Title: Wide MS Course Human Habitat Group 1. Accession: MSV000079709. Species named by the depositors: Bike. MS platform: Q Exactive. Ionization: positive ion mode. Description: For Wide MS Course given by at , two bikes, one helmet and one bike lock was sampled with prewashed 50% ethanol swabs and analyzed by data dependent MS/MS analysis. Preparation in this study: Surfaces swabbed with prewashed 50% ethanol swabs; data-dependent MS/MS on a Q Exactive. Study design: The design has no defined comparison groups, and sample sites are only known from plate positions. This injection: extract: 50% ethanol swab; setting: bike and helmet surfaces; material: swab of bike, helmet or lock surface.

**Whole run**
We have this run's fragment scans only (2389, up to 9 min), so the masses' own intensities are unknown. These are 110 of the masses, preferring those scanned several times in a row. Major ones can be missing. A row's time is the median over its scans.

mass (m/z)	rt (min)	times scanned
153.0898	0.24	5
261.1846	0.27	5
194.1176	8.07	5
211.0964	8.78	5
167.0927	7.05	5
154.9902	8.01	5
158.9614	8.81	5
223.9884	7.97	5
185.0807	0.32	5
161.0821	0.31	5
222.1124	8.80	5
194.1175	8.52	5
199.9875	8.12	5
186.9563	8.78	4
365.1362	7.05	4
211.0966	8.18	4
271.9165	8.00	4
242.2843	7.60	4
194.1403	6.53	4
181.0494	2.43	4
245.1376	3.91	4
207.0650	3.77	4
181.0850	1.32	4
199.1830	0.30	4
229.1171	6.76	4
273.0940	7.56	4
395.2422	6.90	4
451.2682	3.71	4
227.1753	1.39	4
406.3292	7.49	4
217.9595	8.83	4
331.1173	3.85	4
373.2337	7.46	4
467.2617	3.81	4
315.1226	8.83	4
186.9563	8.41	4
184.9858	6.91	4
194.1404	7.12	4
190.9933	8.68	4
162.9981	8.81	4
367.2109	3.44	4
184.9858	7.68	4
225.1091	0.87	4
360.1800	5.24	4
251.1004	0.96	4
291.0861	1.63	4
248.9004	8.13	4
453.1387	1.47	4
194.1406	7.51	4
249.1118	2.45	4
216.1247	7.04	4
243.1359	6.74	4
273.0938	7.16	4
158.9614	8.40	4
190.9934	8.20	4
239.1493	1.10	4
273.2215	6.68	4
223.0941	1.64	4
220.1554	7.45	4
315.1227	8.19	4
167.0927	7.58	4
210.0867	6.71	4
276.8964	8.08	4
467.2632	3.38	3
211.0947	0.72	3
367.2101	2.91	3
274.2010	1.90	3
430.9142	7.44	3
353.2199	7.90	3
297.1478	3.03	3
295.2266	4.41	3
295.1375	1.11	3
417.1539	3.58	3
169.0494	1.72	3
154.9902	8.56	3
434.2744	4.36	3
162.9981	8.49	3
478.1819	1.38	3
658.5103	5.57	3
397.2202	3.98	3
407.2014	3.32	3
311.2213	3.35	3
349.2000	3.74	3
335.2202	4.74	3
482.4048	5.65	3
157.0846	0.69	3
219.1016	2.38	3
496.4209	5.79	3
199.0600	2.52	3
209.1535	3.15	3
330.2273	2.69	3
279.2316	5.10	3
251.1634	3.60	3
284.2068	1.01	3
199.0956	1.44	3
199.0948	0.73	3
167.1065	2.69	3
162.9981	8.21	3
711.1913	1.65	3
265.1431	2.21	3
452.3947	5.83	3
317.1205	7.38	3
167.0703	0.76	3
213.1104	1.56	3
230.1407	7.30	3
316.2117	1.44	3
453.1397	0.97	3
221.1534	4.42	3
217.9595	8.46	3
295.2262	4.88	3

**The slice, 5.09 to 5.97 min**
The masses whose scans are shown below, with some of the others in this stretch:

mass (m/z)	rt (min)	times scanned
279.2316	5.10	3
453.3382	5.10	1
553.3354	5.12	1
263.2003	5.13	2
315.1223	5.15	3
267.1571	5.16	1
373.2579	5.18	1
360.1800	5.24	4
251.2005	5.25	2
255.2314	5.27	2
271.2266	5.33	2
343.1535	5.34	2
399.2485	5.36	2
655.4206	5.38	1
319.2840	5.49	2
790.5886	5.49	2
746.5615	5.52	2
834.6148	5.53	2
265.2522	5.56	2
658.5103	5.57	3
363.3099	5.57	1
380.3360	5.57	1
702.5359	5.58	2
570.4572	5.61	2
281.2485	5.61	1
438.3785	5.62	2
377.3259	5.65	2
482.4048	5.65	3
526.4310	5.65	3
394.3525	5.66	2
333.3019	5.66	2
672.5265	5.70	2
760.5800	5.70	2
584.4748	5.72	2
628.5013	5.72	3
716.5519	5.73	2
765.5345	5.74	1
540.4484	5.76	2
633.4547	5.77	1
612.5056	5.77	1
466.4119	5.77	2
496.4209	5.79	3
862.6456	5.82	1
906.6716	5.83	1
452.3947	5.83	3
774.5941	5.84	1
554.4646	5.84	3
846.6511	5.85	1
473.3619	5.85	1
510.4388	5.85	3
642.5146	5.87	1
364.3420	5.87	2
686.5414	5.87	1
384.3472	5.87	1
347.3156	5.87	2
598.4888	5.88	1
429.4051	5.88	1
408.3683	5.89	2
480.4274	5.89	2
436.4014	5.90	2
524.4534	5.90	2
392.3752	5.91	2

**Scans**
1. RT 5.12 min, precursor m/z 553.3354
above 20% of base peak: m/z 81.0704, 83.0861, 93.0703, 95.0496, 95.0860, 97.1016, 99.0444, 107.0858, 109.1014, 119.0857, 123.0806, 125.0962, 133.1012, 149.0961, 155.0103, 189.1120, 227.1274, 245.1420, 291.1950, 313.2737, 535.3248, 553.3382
Ion formula probably C30H49O9+. (p = 0.65).
Peak formulas, by exact mass: 81.0704: C6H9+; 83.0861: C6H11+; 93.0703: C7H9+; 95.0496: C6H7O+; 95.0860: C7H11+; 97.1016: C7H13+; 99.0444: C5H7O2+; 107.0858: C8H11+; 109.1014: C8H13+; 119.0857: C9H11+; 133.1012: C10H13+; 149.0961: C10H13O+; 189.1120: C9H17O4+; 227.1274: C12H19O4+; 291.1950: C18H27O3+; 313.2737: C19H37O3+; 535.3248: C30H47O8+ (loss of H2O); 553.3382: C30H49O9+ (precursor)

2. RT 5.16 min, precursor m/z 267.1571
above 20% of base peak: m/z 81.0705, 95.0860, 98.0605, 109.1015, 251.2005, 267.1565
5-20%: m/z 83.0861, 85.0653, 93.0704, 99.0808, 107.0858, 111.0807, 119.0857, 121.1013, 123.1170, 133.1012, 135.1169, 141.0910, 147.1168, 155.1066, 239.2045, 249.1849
[M+Na]+ of C13H24O4, probably Diethyl azelate, CCOC(=O)CCCCCCCC(=O)OCC. This ion alone may not settle the call. (p = 0.75).
Peak formulas, by exact mass: 81.0705: C6H9+ (loss of C7H15NaO4); 83.0861: C6H11+ (loss of C7H13NaO4); 85.0653: C5H9O+ (loss of C8H15NaO3); 93.0704: C7H9+; 95.0860: C7H11+ (loss of C6H13NaO4); 99.0808: C6H11O+ (loss of C7H13NaO3); 107.0858: C8H11+; 109.1015: C8H13+ (loss of C5H11NaO4); 111.0807: C7H11O+ (loss of C6H13NaO3); 119.0857: C9H11+; 121.1013: C9H13+; 123.1170: C9H15+ (loss of C4H9NaO4); 133.1012: C10H13+; 135.1169: C10H15+; 141.0910: C8H13O2+ (loss of C5H11NaO2); 147.1168: C11H15+; 155.1066: C9H15O2+ (loss of C4H9NaO2); 267.1565: C13H24NaO4+ (precursor)

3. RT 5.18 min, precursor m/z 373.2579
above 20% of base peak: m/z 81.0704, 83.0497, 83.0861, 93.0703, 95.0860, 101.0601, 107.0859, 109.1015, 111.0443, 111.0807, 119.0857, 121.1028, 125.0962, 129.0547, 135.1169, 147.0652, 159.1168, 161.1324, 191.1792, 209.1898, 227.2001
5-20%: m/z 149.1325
Ion C20H37O6+, likely [M+H]+ of C20H36O6; structure open. (p = 0.81).
Peak formulas, by exact mass: 81.0704: C6H9+; 83.0497: C5H7O+; 83.0861: C6H11+; 93.0703: C7H9+; 95.0860: C7H11+; 101.0601: C5H9O2+; 107.0859: C8H11+; 109.1015: C8H13+; 111.0443: C6H7O2+; 111.0807: C7H11O+; 119.0857: C9H11+; 129.0547: C6H9O3+; 135.1169: C10H15+; 147.0652: C6H11O4+; 149.1325: C11H17+; 159.1168: C12H15+; 161.1324: C12H17+; 191.1792: C14H23+ (loss of C6H14O6); 209.1898: C14H25O+ (loss of C6H12O5); 227.2001: C14H27O2+ (loss of C6H10O4)

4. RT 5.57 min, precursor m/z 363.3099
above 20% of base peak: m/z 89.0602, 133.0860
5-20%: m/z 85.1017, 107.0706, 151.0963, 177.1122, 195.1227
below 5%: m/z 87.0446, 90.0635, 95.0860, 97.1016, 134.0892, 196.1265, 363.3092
Composition C20H43O5+; not identified further. (p = 1.00).
Peak formulas, by exact mass: 85.1017: C6H13+; 107.0706: C4H11O3+; 151.0963: C6H15O4+; 195.1227: C8H19O5+ (loss of C12H24); 363.3092: C20H43O5+ (precursor)

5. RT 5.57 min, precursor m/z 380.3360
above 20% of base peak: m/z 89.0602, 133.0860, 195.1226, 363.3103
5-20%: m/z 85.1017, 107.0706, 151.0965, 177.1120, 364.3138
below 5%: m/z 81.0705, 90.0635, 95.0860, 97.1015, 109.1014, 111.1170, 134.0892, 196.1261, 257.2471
Likely 3,6,9,12-Tetraoxatetracosan-1-ol, CCCCCCCCCCCCOCCOCCOCCOCCO or a close isomer (C20H42O5, [M+NH4]+). (p = 0.82).
Peak formulas, by exact mass: 85.1017: C6H13+; 107.0706: C4H11O3+; 151.0965: C6H15O4+; 195.1226: C8H19O5+ (loss of C12H27N); 363.3103: C20H43O5+ (loss of NH3)

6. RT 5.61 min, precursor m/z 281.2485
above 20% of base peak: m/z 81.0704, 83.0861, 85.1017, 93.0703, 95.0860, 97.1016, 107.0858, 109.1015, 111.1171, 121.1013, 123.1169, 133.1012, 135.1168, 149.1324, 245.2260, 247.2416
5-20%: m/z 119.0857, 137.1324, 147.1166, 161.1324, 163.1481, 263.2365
Composition C18H33O2+; not identified further. (p = 1.00).
Peak formulas, by exact mass: 81.0704: C6H9+; 83.0861: C6H11+ (loss of C12H22O2); 85.1017: C6H13+ (loss of C12H20O2); 93.0703: C7H9+ (loss of C11H24O2); 95.0860: C7H11+ (loss of C11H22O2); 97.1016: C7H13+ (loss of C11H20O2); 107.0858: C8H11+ (loss of C10H22O2); 109.1015: C8H13+ (loss of C10H20O2); 111.1171: C8H15+ (loss of C10H18O2); 119.0857: C9H11+; 121.1013: C9H13+ (loss of C9H20O2); 123.1169: C9H15+ (loss of C9H18O2); 133.1012: C10H13+; 135.1168: C10H15+ (loss of C8H18O2); 137.1324: C10H17+ (loss of C8H16O2); 147.1166: C11H15+; 149.1324: C11H17+ (loss of C7H16O2); 163.1481: C12H19+ (loss of C6H14O2); 245.2260: C18H29+ (loss of 2 H2O); 263.2365: C18H31O+ (loss of H2O)

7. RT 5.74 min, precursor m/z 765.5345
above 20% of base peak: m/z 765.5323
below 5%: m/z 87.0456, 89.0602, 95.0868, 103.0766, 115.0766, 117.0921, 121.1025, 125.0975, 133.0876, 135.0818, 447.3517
Composition C38H78NaO13+; not identified further. This ion alone may not settle the call.

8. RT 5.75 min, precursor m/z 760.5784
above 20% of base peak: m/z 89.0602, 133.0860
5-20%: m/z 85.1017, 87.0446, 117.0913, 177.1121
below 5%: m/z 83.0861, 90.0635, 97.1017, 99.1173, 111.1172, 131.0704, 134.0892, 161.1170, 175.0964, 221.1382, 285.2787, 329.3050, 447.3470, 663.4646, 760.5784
Ion C38H82NO13+, likely [M+NH4]+ of C38H78O13; structure open. (p = 0.97).
Peak formulas, by exact mass: 85.1017: C6H13+; 87.0446: C4H7O2+; 89.0602: C4H9O2+; 97.1017: C7H13+; 117.0913: C6H13O2+; 133.0860: C6H13O3+; 177.1121: C8H17O4+; 285.2787: C18H37O2+; 760.5784: C38H82NO13+ (precursor)

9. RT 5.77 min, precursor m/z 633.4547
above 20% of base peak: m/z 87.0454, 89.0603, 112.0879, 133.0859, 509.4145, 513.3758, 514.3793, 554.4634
Ion C32H66NaO10+, likely [M+Na]+ of C32H66O10; structure open. This ion alone may not settle the call. (p = 0.92).
Peak formulas, by exact mass: 89.0603: C4H9O2+; 133.0859: C6H13O3+; 513.3758: C27H54NaO7+ (loss of C5H12O3)

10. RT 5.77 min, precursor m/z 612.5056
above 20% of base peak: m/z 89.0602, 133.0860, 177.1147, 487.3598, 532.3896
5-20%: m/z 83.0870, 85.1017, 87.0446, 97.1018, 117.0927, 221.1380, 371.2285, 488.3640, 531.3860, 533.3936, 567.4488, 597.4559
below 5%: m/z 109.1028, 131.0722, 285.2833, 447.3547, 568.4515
Composition C32H70NO9+; not identified further. (p = 0.93).
Peak formulas, by exact mass: 85.1017: C6H13+; 87.0446: C4H7O2+; 97.1018: C7H13+; 371.2285: C16H35O9+; 567.4488: C30H63O9+ (loss of C2H7N)

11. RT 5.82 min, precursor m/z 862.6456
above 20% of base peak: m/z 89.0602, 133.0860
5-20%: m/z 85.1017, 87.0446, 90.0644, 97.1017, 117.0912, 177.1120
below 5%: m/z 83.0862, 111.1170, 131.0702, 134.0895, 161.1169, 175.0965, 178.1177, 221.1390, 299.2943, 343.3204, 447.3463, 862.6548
Ion C43H92NO15+, likely [M+NH4]+ of C43H88O15; structure open. (p = 0.96). Class: Organooxygen compounds.
Peak formulas, by exact mass: 83.0862: C6H11+; 85.1017: C6H13+; 87.0446: C4H7O2+; 89.0602: C4H9O2+; 97.1017: C7H13+; 117.0912: C6H13O2+; 131.0702: C6H11O3+; 133.0860: C6H13O3+; 177.1120: C8H17O4+; 299.2943: C19H39O2+; 447.3463: C28H47O4+; 862.6548: C43H92NO15+ (precursor)

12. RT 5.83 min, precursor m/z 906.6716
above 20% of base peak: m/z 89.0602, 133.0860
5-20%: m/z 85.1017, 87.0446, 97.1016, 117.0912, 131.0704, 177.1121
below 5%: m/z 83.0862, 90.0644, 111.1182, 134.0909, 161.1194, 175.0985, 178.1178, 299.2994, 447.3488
Ion C45H96NO16+, likely [M+NH4]+ of C45H92O16; structure open. (p = 0.93).
Peak formulas, by exact mass: 83.0862: C6H11+; 85.1017: C6H13+; 87.0446: C4H7O2+; 89.0602: C4H9O2+; 97.1016: C7H13+; 117.0912: C6H13O2+; 131.0704: C6H11O3+; 133.0860: C6H13O3+; 177.1121: C8H17O4+; 447.3488: C28H47O4+
Ranked candidates for C45H92O16 [M+NH4]+: CCCCCCCCCCCCCCCOCCOCCOCCOCCOCCOCCOCCOCCOCCOCCOCCOCCOCCOCCOCCO: 0.22; not listed: 0.78

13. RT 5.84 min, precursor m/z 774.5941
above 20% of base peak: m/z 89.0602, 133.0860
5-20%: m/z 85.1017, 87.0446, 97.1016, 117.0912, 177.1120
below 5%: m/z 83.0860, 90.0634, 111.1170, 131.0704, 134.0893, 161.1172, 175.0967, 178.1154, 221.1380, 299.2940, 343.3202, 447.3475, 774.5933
Ion C39H84NO13+, likely [M+NH4]+ of C39H80O13; structure open. (p = 0.99). Class: Organooxygen compounds.
Peak formulas, by exact mass: 83.0860: C6H11+; 85.1017: C6H13+; 87.0446: C4H7O2+; 89.0602: C4H9O2+; 97.1016: C7H13+; 117.0912: C6H13O2+; 133.0860: C6H13O3+; 177.1120: C8H17O4+; 774.5933: C39H84NO13+ (precursor)
Ranked candidates for C39H80O13 [M+NH4]+: CCCCCCCCCCCCCCCOCCOCCOCCOCCOCCOCCOCCOCCOCCOCCOCCOCCO: 0.49; not listed: 0.51

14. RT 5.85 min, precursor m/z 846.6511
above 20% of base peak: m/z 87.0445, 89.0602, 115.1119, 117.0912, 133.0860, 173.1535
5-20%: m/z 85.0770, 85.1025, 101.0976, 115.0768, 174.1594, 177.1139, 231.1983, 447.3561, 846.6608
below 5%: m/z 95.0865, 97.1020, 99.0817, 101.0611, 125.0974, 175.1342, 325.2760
Ion C43H92NO14+, likely [M+NH4]+ of C43H88O14; structure open. (p = 0.74).
Peak formulas, by exact mass: 87.0445: C4H7O2+; 89.0602: C4H9O2+; 95.0865: C7H11+; 115.1119: C7H15O+; 117.0912: C6H13O2+; 133.0860: C6H13O3+; 173.1535: C10H21O2+; 231.1983: C16H25N+•; 846.6608: C43H92NO14+ (precursor)
Ranked candidates for C43H88O14 [M+NH4]+: CCCCOC(C)COC(C)COC(C)COC(C)COC(C)COC(C)COC(C)COC(C)COC(C)COC(C)COC(C)COC(C)COC(C)CO: 0.05; CCCCOCC(C)OCC(C)OCC(C)OCC(C)OCC(C)OCC(C)OCC(C)OCC(C)OCC(C)OCC(C)OCC(C)OCC(C)OCC(C)O (in silico): 0.04; CCCCOCCCOCCCOCCCOCCCOCCCOCCCOCCCOCCCOCCCOCCCOCCCOCCCOCCCO: 0.03; not listed: 0.88

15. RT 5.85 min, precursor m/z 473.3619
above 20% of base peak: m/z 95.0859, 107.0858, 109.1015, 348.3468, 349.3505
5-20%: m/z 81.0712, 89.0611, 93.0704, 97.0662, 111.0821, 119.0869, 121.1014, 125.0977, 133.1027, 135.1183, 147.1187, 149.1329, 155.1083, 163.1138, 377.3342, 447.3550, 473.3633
Composition C30H49O4+; not identified further. Some main peaks are unassigned, so the spectrum may be mixed.

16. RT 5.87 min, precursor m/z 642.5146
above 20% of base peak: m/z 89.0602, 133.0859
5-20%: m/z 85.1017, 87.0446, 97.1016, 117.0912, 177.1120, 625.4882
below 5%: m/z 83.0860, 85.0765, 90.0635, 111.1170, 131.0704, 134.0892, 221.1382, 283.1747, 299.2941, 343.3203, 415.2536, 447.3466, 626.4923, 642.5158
Tentatively CCCCCCCCCCCCCCCOCCOCCOCCOCCOCCOCCOCCOCCOCCO or a related isomer (C33H68O10, [M+NH4]+). (p = 0.52).
Peak formulas, by exact mass: 85.1017: C6H13+; 87.0446: C4H7O2+; 89.0602: C4H9O2+; 97.1016: C7H13+; 117.0912: C6H13O2+; 133.0859: C6H13O3+; 177.1120: C8H17O4+; 299.2941: C19H39O2+; 415.2536: C18H39O10+; 625.4882: C33H69O10+ (loss of NH3); 642.5158: C33H72NO10+ (precursor)

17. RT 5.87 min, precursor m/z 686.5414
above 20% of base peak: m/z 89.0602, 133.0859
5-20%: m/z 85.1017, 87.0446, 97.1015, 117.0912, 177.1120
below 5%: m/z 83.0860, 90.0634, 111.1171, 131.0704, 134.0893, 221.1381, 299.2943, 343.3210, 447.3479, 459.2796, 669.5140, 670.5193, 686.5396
Tentatively CCCCCCCCCCCCCCCOCCOCCOCCOCCOCCOCCOCCOCCOCCOCCO or a related isomer (C35H72O11, [M+NH4]+). (p = 0.52).
Peak formulas, by exact mass: 85.1017: C6H13+; 87.0446: C4H7O2+; 89.0602: C4H9O2+; 97.1015: C7H13+; 117.0912: C6H13O2+; 133.0859: C6H13O3+; 177.1120: C8H17O4+; 669.5140: C35H73O11+ (loss of NH3); 686.5396: C35H76NO11+ (precursor)
Ranked candidates for C35H72O11 [M+NH4]+: CCCCCCCCCCCCCCCOCCOCCOCCOCCOCCOCCOCCOCCOCCOCCO: 0.37; not listed: 0.63

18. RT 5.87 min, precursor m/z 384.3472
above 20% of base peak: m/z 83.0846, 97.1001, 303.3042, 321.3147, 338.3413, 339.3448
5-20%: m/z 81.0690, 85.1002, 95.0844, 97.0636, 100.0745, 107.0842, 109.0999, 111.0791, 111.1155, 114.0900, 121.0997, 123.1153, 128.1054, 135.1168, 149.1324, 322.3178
Composition C23H46NO3+; not identified further. A better scan would help confirm this. (p = 0.95).
Peak formulas, by exact mass: 81.0690: C6H9+; 83.0846: C6H11+; 135.1168: C10H15+; 149.1324: C11H17+; 303.3042: C22H39+; 321.3147: C22H41O+ (loss of CH5NO2); 338.3413: C22H44NO+ (loss of CH2O2)

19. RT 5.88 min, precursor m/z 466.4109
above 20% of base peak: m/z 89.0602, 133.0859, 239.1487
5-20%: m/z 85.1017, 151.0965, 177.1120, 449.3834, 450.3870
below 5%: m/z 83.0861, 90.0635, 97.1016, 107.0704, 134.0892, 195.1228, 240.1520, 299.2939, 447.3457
Tentatively CCCCCCCCCCCCCCCOCCOCCOCCOCCOCCO or a related isomer (C25H52O6, [M+NH4]+). (p = 0.54). Class: Organooxygen compounds.
Peak formulas, by exact mass: 85.1017: C6H13+; 151.0965: C6H15O4+; 239.1487: C10H23O6+; 449.3834: C25H53O6+ (loss of NH3)

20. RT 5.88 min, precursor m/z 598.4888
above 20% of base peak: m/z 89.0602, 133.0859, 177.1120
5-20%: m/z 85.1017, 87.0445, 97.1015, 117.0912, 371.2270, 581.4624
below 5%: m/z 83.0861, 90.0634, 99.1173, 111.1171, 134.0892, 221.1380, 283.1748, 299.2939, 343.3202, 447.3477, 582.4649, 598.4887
Tentatively CCCCCCCCCCCCCCCOCCOCCOCCOCCOCCOCCOCCOCCO or a related isomer (C31H64O9, [M+NH4]+). (p = 0.68).
Peak formulas, by exact mass: 83.0861: C6H11+; 85.1017: C6H13+; 87.0445: C4H7O2+; 97.1015: C7H13+; 117.0912: C6H13O2+; 299.2939: C19H39O2+; 371.2270: C16H35O9+; 581.4624: C31H65O9+ (loss of NH3); 598.4887: C31H68NO9+ (precursor)

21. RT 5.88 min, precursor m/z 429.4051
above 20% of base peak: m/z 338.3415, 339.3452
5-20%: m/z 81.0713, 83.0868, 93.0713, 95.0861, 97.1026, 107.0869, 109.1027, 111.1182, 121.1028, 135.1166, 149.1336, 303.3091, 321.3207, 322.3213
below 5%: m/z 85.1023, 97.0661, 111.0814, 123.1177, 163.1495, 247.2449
Neutral losses: C3H9NO2 to 338.3415. Small ions: 135.1166 C10H15+, 95.0861 C7H11+. Formula: undetermined. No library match.

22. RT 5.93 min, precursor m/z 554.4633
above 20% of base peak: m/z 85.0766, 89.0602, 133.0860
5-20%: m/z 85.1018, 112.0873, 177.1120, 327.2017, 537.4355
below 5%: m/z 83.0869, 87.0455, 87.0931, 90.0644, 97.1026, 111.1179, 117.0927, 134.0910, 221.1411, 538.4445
Ion C29H64NO8+, likely [M+NH4]+ of C29H60O8; structure open. (p = 0.97).
Peak formulas, by exact mass: 85.1018: C6H13+; 327.2017: C14H31O8+; 537.4355: C29H61O8+ (loss of NH3)
Ranked candidates for C29H60O8 [M+NH4]+: CCCCCCCCCCCCCCCOCCOCCOCCOCCOCCOCCOCCO: 0.48; not listed: 0.52

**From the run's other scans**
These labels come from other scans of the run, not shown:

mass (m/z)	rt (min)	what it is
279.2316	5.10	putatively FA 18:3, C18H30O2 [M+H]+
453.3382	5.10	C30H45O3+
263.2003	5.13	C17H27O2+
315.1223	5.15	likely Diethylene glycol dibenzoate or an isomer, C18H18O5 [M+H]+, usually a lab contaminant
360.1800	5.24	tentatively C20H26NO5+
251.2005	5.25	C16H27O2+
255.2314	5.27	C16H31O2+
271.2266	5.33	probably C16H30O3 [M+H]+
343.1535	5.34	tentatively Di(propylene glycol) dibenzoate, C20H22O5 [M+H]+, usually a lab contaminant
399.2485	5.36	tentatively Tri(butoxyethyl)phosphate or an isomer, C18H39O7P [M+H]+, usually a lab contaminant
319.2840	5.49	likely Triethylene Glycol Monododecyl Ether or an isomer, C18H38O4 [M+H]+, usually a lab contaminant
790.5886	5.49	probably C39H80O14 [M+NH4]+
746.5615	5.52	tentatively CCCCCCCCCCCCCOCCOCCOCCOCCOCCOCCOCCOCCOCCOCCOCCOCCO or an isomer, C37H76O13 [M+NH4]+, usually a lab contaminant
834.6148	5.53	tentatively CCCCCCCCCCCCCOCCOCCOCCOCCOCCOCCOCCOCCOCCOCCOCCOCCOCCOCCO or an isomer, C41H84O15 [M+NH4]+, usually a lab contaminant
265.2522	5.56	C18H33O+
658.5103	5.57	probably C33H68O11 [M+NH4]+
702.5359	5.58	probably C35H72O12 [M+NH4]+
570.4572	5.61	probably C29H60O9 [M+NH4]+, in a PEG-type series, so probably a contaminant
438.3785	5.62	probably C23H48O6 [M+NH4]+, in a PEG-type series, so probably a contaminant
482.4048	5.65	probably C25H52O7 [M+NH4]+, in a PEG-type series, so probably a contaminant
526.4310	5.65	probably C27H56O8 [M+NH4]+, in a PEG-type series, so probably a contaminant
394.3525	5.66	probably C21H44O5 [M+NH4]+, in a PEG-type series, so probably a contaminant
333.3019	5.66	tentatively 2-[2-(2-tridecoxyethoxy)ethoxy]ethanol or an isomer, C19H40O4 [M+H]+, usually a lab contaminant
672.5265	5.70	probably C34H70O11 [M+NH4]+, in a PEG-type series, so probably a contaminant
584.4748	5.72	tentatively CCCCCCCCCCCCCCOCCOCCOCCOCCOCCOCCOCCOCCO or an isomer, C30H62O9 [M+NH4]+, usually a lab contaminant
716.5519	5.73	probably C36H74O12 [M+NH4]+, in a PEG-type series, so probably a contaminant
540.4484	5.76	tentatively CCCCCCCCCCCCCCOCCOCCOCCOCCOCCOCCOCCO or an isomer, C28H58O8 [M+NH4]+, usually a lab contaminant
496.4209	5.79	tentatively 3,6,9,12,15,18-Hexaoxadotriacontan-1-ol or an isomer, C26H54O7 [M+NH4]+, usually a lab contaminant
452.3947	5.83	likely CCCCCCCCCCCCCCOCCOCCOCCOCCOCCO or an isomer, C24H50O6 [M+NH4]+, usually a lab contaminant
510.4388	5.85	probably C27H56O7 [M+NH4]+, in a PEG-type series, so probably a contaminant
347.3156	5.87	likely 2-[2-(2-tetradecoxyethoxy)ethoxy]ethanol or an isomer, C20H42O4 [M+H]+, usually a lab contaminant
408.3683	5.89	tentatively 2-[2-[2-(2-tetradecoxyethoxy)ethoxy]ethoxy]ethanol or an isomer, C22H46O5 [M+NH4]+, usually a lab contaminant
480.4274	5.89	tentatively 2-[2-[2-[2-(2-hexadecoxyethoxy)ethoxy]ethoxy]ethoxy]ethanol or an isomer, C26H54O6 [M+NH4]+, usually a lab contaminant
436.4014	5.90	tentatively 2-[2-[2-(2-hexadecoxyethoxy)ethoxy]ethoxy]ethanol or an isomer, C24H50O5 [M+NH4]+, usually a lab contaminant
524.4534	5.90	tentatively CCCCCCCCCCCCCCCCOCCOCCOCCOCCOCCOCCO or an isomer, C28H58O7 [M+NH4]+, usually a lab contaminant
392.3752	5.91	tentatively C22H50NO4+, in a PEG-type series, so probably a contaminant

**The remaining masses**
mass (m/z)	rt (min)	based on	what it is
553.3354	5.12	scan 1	tentatively C30H49O9+
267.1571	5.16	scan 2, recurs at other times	likely Diethyl azelate, C13H24O4 [M+Na]+, usually a lab contaminant (perhaps background, or a peak's tail)
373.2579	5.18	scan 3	probably C20H36O6 [M+H]+
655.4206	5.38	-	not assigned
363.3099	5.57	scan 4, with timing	probably [M+H]+ of the molecule that gives 380.3360 (likely 3,6,9,12-Tetraoxatetracosan-1-ol or an isomer), usually a lab contaminant
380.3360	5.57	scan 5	likely 3,6,9,12-Tetraoxatetracosan-1-ol or an isomer, C20H42O5 [M+NH4]+, usually a lab contaminant
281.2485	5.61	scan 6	C18H33O2+
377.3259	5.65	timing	probably [M+H]+ of the molecule that gives 394.3525 (C21H44O5), in a PEG-type series, so probably a contaminant
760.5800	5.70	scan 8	probably C38H78O13 [M+NH4]+, in a PEG-type series, so probably a contaminant
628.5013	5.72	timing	probably [M+NH4]+ of the molecule that gives 633.4547 (C32H66O10)
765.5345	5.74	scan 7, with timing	probably [M+Na]+ of the molecule that gives 760.5800 (C38H78O13), in a PEG-type series, so probably a contaminant
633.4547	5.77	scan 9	probably C32H66O10 [M+Na]+
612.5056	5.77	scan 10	C32H70NO9+, in a PEG-type series, so probably a contaminant
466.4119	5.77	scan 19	tentatively CCCCCCCCCCCCCCCOCCOCCOCCOCCOCCO or an isomer, C25H52O6 [M+NH4]+, usually a lab contaminant
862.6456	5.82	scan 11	probably C43H88O15 [M+NH4]+, in a PEG-type series, so probably a contaminant
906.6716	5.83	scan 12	probably C45H92O16 [M+NH4]+, in a PEG-type series, so probably a contaminant
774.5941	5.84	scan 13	probably C39H80O13 [M+NH4]+, in a PEG-type series, so probably a contaminant
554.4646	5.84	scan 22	probably C29H60O8 [M+NH4]+, in a PEG-type series, so probably a contaminant
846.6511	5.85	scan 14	probably C43H88O14 [M+NH4]+
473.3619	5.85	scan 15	probably C30H49O4+ (the spectrum may be mixed)
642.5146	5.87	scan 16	tentatively CCCCCCCCCCCCCCCOCCOCCOCCOCCOCCOCCOCCOCCOCCO or an isomer, C33H68O10 [M+NH4]+, usually a lab contaminant
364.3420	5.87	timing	probably [M+NH4]+ of the molecule that gives 347.3156 (likely 2-[2-(2-tetradecoxyethoxy)ethoxy]ethanol or an isomer), usually a lab contaminant
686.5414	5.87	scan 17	tentatively CCCCCCCCCCCCCCCOCCOCCOCCOCCOCCOCCOCCOCCOCCOCCO or an isomer, C35H72O11 [M+NH4]+, usually a lab contaminant
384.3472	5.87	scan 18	probably C23H46NO3+
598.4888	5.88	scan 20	tentatively CCCCCCCCCCCCCCCOCCOCCOCCOCCOCCOCCOCCOCCO or an isomer, C31H64O9 [M+NH4]+, usually a lab contaminant
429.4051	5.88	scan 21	not assigned

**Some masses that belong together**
- At 5.57 min, 2 masses probably come from one molecule, likely 3,6,9,12-Tetraoxatetracosan-1-ol or an isomer (C20H42O5), usually a lab contaminant: 380.3360 [M+NH4]+ and 363.3099 [M+H]+.
- At 5.66 min, 2 masses probably come from one molecule, C21H44O5, in a PEG-type series, so probably a contaminant: 394.3525 [M+NH4]+ and 377.3259 [M+H]+.
- At 5.70 min, 2 masses probably come from one molecule, C38H78O13, in a PEG-type series, so probably a contaminant: 760.5800 [M+NH4]+ and 765.5345 [M+Na]+.
- At 5.77 min, 2 masses probably come from one molecule, C32H66O10: 633.4547 [M+Na]+ and 628.5013 [M+NH4]+.
- At 5.87 min, 2 masses probably come from one molecule, likely 2-[2-(2-tetradecoxyethoxy)ethoxy]ethanol or an isomer (C20H42O4), usually a lab contaminant: 347.3156 [M+H]+ and 364.3420 [M+NH4]+.